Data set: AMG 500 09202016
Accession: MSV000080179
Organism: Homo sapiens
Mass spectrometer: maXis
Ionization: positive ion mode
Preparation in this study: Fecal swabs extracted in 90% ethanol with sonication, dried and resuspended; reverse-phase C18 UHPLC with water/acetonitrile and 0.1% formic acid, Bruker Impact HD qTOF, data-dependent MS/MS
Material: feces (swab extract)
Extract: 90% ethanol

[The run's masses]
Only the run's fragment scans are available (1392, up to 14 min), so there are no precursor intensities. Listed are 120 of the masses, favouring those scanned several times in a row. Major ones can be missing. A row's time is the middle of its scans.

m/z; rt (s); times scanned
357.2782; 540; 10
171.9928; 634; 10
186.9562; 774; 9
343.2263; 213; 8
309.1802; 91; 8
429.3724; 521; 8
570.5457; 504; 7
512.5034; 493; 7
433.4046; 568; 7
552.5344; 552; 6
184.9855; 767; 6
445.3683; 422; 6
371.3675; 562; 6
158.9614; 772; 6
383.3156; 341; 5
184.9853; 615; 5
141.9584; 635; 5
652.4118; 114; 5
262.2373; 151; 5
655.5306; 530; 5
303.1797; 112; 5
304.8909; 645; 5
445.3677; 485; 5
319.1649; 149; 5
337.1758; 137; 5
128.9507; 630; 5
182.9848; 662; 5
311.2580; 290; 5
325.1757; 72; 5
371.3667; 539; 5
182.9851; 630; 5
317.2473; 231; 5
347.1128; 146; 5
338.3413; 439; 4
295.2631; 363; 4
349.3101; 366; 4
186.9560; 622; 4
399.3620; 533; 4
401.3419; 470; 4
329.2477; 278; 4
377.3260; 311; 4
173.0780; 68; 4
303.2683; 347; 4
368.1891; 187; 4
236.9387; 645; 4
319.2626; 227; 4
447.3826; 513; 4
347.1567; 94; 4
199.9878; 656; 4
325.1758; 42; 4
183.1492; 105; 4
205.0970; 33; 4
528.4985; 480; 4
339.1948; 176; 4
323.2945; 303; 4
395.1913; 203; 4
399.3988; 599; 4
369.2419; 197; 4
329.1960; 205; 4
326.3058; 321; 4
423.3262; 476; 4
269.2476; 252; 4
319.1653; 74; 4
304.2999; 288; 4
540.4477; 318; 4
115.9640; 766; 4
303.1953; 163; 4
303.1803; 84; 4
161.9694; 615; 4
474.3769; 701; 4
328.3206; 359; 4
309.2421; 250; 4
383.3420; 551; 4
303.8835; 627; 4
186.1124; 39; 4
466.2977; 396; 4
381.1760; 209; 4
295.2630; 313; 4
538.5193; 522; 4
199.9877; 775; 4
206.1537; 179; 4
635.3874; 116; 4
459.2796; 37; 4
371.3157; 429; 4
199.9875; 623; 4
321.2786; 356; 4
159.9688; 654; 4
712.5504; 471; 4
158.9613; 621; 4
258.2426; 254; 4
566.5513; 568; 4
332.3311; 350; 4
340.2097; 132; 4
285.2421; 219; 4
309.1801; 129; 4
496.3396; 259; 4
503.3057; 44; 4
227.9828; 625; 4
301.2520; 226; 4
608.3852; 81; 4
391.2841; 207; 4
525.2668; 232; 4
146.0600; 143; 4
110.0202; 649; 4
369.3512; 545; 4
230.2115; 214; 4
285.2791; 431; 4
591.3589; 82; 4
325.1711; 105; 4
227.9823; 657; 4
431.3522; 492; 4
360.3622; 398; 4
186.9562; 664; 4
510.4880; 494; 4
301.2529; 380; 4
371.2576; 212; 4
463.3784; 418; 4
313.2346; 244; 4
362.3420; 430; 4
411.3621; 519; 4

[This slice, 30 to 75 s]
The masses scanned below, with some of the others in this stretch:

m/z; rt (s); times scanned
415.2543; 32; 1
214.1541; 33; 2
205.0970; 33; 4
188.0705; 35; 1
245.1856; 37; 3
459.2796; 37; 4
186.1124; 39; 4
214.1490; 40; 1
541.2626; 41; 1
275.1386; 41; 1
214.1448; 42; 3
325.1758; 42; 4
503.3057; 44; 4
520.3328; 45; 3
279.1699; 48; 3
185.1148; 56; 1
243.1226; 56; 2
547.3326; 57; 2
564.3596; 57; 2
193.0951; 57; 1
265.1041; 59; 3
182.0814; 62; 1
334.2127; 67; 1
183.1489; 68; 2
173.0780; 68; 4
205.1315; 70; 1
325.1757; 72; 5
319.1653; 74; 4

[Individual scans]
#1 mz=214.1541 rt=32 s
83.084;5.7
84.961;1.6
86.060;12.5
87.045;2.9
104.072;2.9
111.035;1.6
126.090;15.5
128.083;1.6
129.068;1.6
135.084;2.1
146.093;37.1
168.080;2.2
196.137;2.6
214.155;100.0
Ion formula probably C10H20N3O2+. The call may need more than this one scan.
Candidates for C10H19N3O2 [M+H]+, with the chance of each: CC(C)=CCNC(N)=NCCCC(=O)O 13%; N-(3-carboxypropyl)-N-(3-methyl-2-butenyl) guanidine, CC(C)=CCN(CCCC(=O)O)C(=N)N 6%; CC(C)=CCOC(=O)CCCN=C(N)N (in silico) 4%; something else 77%
Peaks: 83.084 = C6H11+; 86.060 = C4H8NO+; 126.090 = C7H12NO+ loss of C3H8N2O; 146.093 = C5H12N3O2+ loss of C5H8; 214.155 = C10H20N3O2+ (precursor)

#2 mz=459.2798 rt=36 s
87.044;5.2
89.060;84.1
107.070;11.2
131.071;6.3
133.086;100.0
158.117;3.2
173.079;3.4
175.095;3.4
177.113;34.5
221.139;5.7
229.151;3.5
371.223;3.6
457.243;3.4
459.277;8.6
[M+H]+ of C20H42O11, probably decaethylene glycol, OCCOCCOCCOCCOCCOCCOCCOCCOCCOCCO. Likely class: Organooxygen compounds.
Candidates for C20H42O11 [M+H]+, with the chance of each: decaethylene glycol, OCCOCCOCCOCCOCCOCCOCCOCCOCCOCCO 87%; something else 13%
Peaks: 87.044 = C4H7O2+; 89.060 = C4H9O2+ (*CCOCCO); 107.070 = C4H11O3+ (*OCCOCCO); 133.086 = C6H13O3+ (*CCOCCOCCO); 177.113 = C8H17O4+ (*CCOCCOCCOCCO); 459.277 = C20H43O11+ (precursor)

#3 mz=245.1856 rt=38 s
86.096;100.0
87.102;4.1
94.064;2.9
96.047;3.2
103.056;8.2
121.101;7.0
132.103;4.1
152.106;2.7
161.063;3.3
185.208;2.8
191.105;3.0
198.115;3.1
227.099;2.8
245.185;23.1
Likely formula C12H24N2O3 ([M+H]+, ion C12H25N2O3+). Likely class: Carboxylic acids and derivatives.
Candidates for C12H24N2O3 [M+H]+, with the chance of each: Leucylleucine, CC(C)CC(N)C(=O)NC(CC(C)C)C(=O)O 22%; H-Leu-Ile-OH, CCC(C)C(NC(=O)C(N)CC(C)C)C(=O)O 7%; 2-[[(2S)-2-amino-4-methylpentanoyl]amino]hexanoic acid, CCCCC(NC(=O)C(N)CC(C)C)C(=O)O 7%; H-Ile-Leu-OH, CCC(C)C(N)C(=O)NC(CC(C)C)C(=O)O 4%; something else 60%
Peaks: 86.096 = C5H12N+; 121.101 = C9H13+; 245.185 = C12H25N2O3+ (precursor)

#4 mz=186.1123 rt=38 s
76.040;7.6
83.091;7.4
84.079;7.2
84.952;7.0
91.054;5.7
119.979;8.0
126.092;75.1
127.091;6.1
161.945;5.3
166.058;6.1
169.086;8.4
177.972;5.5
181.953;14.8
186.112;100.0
Likely formula C9H15NO3 ([M+H]+, ion C9H16NO3+).
Peaks: 91.054 = C7H7+; 126.092 = C7H12NO+ loss of C2H4O2; 169.086 = C9H13O3+ loss of NH3; 186.112 = C9H16NO3+ (precursor)

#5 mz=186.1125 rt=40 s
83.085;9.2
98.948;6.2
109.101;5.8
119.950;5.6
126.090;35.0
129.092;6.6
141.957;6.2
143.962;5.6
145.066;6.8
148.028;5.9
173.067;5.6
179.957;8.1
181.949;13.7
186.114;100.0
Neutral losses: C2H4O2 to 126.090. By mass alone: 109.101 C8H13+, 83.085 C6H11+.

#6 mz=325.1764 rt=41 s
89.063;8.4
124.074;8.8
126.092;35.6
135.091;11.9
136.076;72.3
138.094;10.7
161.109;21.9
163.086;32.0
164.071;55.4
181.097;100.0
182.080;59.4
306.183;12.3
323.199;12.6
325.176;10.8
Ion formula probably C16H25N2O5+. The call may need more than this one scan.
Peaks: 135.091 = C8H11N2+; 136.076 = C8H10NO+; 163.086 = C9H11N2O+; 164.071 = C9H10NO2+; 181.097 = C9H13N2O2+; 182.080 = C9H12NO3+

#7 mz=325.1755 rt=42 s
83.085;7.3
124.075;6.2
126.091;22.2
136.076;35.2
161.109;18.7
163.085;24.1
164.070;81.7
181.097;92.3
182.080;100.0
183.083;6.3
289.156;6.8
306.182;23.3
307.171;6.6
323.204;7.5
Ion formula probably C16H25N2O5+. The call may need more than this one scan.
Peaks: 83.085 = C6H11+; 124.075 = C7H10NO+; 126.091 = C7H12NO+; 136.076 = C8H10NO+; 164.070 = C9H10NO2+; 181.097 = C9H13N2O2+; 182.080 = C9H12NO3+

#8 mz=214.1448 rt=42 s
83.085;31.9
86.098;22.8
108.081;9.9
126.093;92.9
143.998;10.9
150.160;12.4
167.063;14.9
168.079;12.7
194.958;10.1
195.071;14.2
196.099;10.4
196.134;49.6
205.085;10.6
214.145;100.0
Neutral losses: H2O to 196.134. By mass alone: 108.081 C7H10N+, 83.085 C6H11+.

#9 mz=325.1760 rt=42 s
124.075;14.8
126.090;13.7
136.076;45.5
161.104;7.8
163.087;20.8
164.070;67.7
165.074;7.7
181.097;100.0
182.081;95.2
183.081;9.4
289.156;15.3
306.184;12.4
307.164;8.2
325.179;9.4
Ion formula probably C16H25N2O5+.
Peaks: 124.075 = C7H10NO+; 136.076 = C8H10NO+; 163.087 = C9H11N2O+; 164.070 = C9H10NO2+; 181.097 = C9H13N2O2+; 182.081 = C9H12NO3+; 183.081 = C13H11O+; 307.164 = C16H23N2O4+ loss of H2O; 325.179 = C16H25N2O5+ (precursor)

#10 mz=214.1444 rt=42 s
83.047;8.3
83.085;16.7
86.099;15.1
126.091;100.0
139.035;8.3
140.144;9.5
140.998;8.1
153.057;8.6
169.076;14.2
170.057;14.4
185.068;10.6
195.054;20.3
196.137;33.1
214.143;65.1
Ion formula probably C11H20NO3+. This scan alone may not settle the call.
Peaks: 83.085 = C6H11+; 126.091 = C7H12NO+ loss of C4H8O2; 140.144 = C9H18N+ loss of C2H2O3; 214.143 = C11H20NO3+ (precursor)

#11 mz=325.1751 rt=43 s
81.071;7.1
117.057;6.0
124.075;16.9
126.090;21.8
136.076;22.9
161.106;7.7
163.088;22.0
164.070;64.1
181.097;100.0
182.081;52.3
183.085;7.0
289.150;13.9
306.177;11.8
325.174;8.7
Ion formula probably C16H25N2O5+.
Peaks: 81.071 = C6H9+; 124.075 = C7H10NO+; 136.076 = C8H10NO+; 164.070 = C9H10NO2+; 181.097 = C9H13N2O2+; 182.081 = C9H12NO3+; 325.174 = C16H25N2O5+ (precursor)

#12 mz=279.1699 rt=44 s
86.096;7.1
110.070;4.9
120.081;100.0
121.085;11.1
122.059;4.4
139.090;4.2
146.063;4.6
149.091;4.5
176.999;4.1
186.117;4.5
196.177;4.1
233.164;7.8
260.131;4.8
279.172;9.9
Tentatively Phenylalanylisoleucine, CCC(C)C(NC(=O)C(N)Cc1ccccc1)C(=O)O or a related isomer (C15H22N2O3, [M+H]+). Likely class: Carboxylic acids and derivatives.
Peaks: 86.096 = C5H12N+; 120.081 = C8H10N+; 233.164 = C14H21N2O+ loss of CH2O2; 279.172 = C15H23N2O3+ (precursor)

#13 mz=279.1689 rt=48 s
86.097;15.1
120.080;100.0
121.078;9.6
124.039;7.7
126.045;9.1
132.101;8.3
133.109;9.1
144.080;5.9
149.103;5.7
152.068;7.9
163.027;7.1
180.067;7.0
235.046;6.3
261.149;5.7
Tentatively Phenylalanylisoleucine, CCC(C)C(NC(=O)C(N)Cc1ccccc1)C(=O)O or a related isomer (C15H22N2O3, [M+H]+). This scan alone may not settle the call.
Peaks: 86.097 = C5H12N+; 120.080 = C8H10N+; 124.039 = C6H6NO2+; 144.080 = C10H10N+

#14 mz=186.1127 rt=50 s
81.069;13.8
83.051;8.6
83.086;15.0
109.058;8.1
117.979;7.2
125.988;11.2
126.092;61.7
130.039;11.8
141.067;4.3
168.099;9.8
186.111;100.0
Ion formula probably C9H16NO3+.

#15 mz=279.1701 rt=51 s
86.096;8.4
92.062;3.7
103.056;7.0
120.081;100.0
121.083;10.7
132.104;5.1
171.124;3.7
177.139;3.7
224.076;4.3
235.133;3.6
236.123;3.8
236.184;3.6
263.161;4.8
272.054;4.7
Likely formula C15H22N2O3 ([M+H]+, ion C15H23N2O3+). Likely class: Carboxylic acids and derivatives. This scan alone may not settle the call.
Peaks: 86.096 = C5H12N+; 120.081 = C8H10N+

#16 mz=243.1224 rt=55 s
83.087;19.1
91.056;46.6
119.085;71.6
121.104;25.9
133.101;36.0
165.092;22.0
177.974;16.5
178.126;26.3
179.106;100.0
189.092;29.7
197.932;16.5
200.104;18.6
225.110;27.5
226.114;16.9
Likely formula C12H18O5 ([M+H]+, ion C12H19O5+).

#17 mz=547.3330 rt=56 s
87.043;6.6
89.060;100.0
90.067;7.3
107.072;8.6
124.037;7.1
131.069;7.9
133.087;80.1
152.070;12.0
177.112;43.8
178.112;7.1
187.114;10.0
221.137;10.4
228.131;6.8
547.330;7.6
[M+H]+ of C24H50O13, probably dodecaethylene glycol, OCCOCCOCCOCCOCCOCCOCCOCCOCCOCCOCCOCCO. Likely class: Organooxygen compounds.
Candidates for C24H50O13 [M+H]+, with the chance of each: dodecaethylene glycol, OCCOCCOCCOCCOCCOCCOCCOCCOCCOCCOCCOCCO 82%; OCCOCCOCCOCCOCCOCCCCOCCOCCOCCOCCOCCOO 5%; something else 13%
Peaks: 87.043 = C4H7O2+; 89.060 = C4H9O2+ (*CCOCCO); 177.112 = C8H17O4+ (*CCOCCOCCOCCO); 547.330 = C24H51O13+ (precursor)

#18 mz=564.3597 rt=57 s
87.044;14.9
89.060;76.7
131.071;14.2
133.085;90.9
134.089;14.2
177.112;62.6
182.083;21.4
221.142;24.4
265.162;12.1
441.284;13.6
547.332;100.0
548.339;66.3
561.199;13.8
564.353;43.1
Comes out with scan 17, and the two masses fit one molecule, C24H50O13, as [M+H]+ there and [M+NH4]+ here. [M+NH4]+ of C24H50O13, probably dodecaethylene glycol, OCCOCCOCCOCCOCCOCCOCCOCCOCCOCCOCCOCCO. Likely class: Organooxygen compounds.
Candidates for C24H50O13 [M+NH4]+, with the chance of each: dodecaethylene glycol, OCCOCCOCCOCCOCCOCCOCCOCCOCCOCCOCCOCCO 82%; something else 18%
Peaks: 87.044 = C4H7O2+; 89.060 = C4H9O2+ (*CCOCCO); 133.085 = C6H13O3+ (*CCOCCOCCO); 177.112 = C8H17O4+ (*CCOCCOCCOCCO); 547.332 = C24H51O13+ loss of NH3; 564.353 = C24H54NO13+ (precursor)

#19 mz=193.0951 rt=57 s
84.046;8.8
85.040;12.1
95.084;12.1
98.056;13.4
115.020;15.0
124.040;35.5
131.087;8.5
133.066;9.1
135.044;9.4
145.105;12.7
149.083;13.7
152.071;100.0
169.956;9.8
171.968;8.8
By mass alone: 85.040 C3H5N2O+.

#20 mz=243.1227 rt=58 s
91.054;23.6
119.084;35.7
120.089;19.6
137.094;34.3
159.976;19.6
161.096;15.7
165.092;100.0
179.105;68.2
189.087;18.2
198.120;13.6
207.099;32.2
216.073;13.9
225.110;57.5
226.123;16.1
Ion formula probably C12H19O5+.

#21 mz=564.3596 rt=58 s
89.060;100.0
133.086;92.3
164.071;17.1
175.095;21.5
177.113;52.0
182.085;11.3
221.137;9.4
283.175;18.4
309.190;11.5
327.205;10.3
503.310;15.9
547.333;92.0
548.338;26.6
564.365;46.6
Elutes with scan 17, and the two masses fit one molecule, C24H50O13, as [M+H]+ there and [M+NH4]+ here. [M+NH4]+ of C24H50O13, probably dodecaethylene glycol, OCCOCCOCCOCCOCCOCCOCCOCCOCCOCCOCCOCCO. This scan alone may not settle the call.
Candidates for C24H50O13 [M+NH4]+, with the chance of each: dodecaethylene glycol, OCCOCCOCCOCCOCCOCCOCCOCCOCCOCCOCCOCCO 77%; something else 23%
Peaks: 89.060 = C4H9O2+ (*CCOCCO); 133.086 = C6H13O3+ (*CCOCCOCCO); 164.071 = C9H10NO2+; 177.113 = C8H17O4+ (*CCOCCOCCOCCO); 221.137 = C10H21O5+ (*CCOCCOCCOCCOCCO); 283.175 = C12H27O7+ (*OCCOCCOCCOCCOCCOCCO); 309.190 = C14H29O7+ (*CCOCCOCCOCCOCCOCCOCCO); 547.333 = C24H51O13+ loss of NH3

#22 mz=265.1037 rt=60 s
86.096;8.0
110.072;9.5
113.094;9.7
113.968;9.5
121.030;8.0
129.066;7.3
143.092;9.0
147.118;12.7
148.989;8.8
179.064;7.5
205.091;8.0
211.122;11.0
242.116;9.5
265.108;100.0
Elutes with scan 16, and the two masses fit one molecule, C12H18O5, as [M+H]+ there and [M+Na]+ here. From this scan alone: By mass alone: 143.092 C5H11N4O+, 129.066 C5H9N2O2+, 86.096 C5H12N+. Commonly read as 86.096 (leucine or isoleucine immonium), though other structures fit.

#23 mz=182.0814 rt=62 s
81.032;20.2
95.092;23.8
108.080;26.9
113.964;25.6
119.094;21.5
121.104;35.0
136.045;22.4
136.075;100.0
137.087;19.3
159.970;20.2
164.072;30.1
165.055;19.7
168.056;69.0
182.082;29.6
Likely formula C9H11NO3 ([M+H]+, ion C9H12NO3+). Much of the strong signal is not assigned to this ion.

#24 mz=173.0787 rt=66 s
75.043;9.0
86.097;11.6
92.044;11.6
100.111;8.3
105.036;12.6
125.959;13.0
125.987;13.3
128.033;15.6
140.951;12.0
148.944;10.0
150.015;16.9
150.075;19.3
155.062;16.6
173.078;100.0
Unknown.

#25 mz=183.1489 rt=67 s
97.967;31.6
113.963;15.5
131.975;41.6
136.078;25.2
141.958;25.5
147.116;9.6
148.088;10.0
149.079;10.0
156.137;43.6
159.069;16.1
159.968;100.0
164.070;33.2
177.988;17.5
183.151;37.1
The ion is C10H19N2O+. This scan alone may not settle the call. Much of the strong signal is not assigned to this ion.

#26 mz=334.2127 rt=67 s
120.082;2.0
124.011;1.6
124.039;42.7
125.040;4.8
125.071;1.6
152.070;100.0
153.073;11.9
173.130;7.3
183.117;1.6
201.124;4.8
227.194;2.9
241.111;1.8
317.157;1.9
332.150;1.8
Formula candidates: C18H28N3O3+, score 0.11.

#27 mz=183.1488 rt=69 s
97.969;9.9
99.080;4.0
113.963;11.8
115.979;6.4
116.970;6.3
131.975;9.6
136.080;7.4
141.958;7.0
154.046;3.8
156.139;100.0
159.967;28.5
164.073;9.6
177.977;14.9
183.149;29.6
The ion is C10H19N2O+. This scan alone may not settle the call.

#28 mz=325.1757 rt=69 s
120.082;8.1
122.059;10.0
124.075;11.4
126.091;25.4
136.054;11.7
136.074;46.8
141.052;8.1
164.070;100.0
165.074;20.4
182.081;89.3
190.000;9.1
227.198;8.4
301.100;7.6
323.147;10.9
Likely formula C16H24N2O5 ([M+H]+, ion C16H25N2O5+).
Peaks: 122.059 = C7H8NO+; 124.075 = C7H10NO+; 126.091 = C7H12NO+; 164.070 = C9H10NO2+; 182.081 = C9H12NO3+

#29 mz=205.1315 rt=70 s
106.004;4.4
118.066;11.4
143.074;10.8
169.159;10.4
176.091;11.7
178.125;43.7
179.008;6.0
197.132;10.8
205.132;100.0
The ion is C10H18N2NaO+. This scan alone may not settle the call.

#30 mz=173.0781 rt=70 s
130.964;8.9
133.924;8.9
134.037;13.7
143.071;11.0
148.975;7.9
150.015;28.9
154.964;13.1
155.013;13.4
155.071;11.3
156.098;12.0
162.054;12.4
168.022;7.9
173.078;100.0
Ion formula probably C6H14NaO4+. This ion alone may not settle the call.

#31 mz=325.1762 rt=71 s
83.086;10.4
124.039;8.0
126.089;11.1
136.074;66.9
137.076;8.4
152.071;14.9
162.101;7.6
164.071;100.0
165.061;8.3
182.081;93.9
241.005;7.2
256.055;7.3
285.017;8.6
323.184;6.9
Ion formula probably C16H25N2O5+. This scan alone may not settle the call.
Peaks: 83.086 = C6H11+; 124.039 = C6H6NO2+; 164.071 = C9H10NO2+; 182.081 = C9H12NO3+

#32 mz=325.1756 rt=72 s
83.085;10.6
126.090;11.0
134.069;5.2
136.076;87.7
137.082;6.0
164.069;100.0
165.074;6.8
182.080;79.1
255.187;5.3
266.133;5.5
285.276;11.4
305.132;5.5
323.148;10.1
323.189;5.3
Ion formula probably C16H25N2O5+. This scan alone may not settle the call.
Peaks: 83.085 = C6H11+; 126.090 = C7H12NO+; 136.076 = C8H10NO+; 182.080 = C9H12NO3+

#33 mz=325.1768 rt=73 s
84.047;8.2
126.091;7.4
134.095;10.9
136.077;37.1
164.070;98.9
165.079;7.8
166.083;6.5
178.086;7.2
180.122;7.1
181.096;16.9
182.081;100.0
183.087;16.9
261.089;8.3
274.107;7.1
Ion formula probably C16H25N2O5+. This scan alone may not settle the call.
Peaks: 126.091 = C7H12NO+; 164.070 = C9H10NO2+; 178.086 = C10H12NO2+; 180.122 = C7H18NO4+; 181.096 = C9H13N2O2+; 182.081 = C9H12NO3+

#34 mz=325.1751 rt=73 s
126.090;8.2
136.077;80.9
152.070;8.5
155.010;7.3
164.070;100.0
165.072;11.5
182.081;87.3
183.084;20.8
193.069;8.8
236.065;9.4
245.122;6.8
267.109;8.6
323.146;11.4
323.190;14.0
Ion formula probably C16H25N2O5+. This scan alone may not settle the call.
Peaks: 126.090 = C7H12NO+; 152.070 = C8H10NO2+; 164.070 = C9H10NO2+; 182.081 = C9H12NO3+

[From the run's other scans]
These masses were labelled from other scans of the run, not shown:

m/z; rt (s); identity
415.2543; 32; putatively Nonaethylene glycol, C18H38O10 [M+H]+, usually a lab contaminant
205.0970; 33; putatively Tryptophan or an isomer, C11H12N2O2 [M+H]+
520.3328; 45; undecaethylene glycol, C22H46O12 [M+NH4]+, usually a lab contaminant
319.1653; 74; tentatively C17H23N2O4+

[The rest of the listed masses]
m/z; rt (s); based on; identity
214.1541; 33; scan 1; tentatively C10H20N3O2+
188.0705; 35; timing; probably [M+H-NH3]+ of the molecule that gives 205.0970 (putatively Tryptophan or an isomer)
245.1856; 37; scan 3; probably C12H24N2O3 [M+H]+
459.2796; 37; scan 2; likely decaethylene glycol, C20H42O11 [M+H]+, usually a lab contaminant
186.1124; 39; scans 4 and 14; probably C9H15NO3 [M+H]+
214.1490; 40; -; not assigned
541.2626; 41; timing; probably [M+K]+ of the molecule that gives 520.3328 (undecaethylene glycol), usually a lab contaminant
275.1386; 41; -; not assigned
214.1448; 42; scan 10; tentatively C11H20NO3+
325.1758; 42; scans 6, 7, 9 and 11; tentatively C16H25N2O5+
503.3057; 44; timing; probably [M+H]+ of the molecule that gives 520.3328 (undecaethylene glycol), usually a lab contaminant
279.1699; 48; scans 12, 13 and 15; tentatively Phenylalanylisoleucine or an isomer, C15H22N2O3 [M+H]+
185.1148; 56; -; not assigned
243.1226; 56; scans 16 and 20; probably C12H18O5 [M+H]+
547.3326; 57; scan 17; likely dodecaethylene glycol, C24H50O13 [M+H]+, usually a lab contaminant
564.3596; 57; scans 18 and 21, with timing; probably [M+NH4]+ of the molecule that gives 547.3326 (likely dodecaethylene glycol), usually a lab contaminant
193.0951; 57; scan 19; not assigned
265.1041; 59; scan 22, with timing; probably [M+Na]+ of the molecule that gives 243.1226 (C12H18O5)
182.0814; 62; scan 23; probably C9H11NO3 [M+H]+ (the spectrum may be mixed)
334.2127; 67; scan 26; not assigned
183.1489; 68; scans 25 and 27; probably C10H19N2O+ (the spectrum may be mixed)
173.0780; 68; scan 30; tentatively C6H14NaO4+
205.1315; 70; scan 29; probably C10H18N2NaO+
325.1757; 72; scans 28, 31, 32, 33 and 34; probably C16H24N2O5 [M+H]+

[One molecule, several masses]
- At 33 s, 2 masses probably come from one molecule, putatively Tryptophan or an isomer (C11H12N2O2): 205.0970 [M+H]+ and 188.0705 [M+H-NH3]+.
- At 45 s, 3 masses probably come from one molecule, undecaethylene glycol (C22H46O12), usually a lab contaminant: 520.3328 [M+NH4]+, 503.3057 [M+H]+ and 541.2626 [M+K]+.
- At 56 s, 2 masses probably come from one molecule, C12H18O5: 243.1226 [M+H]+ and 265.1041 [M+Na]+.
- At 57 s, 2 masses probably come from one molecule, likely dodecaethylene glycol (C24H50O13), usually a lab contaminant: 547.3326 [M+H]+ and 564.3596 [M+NH4]+.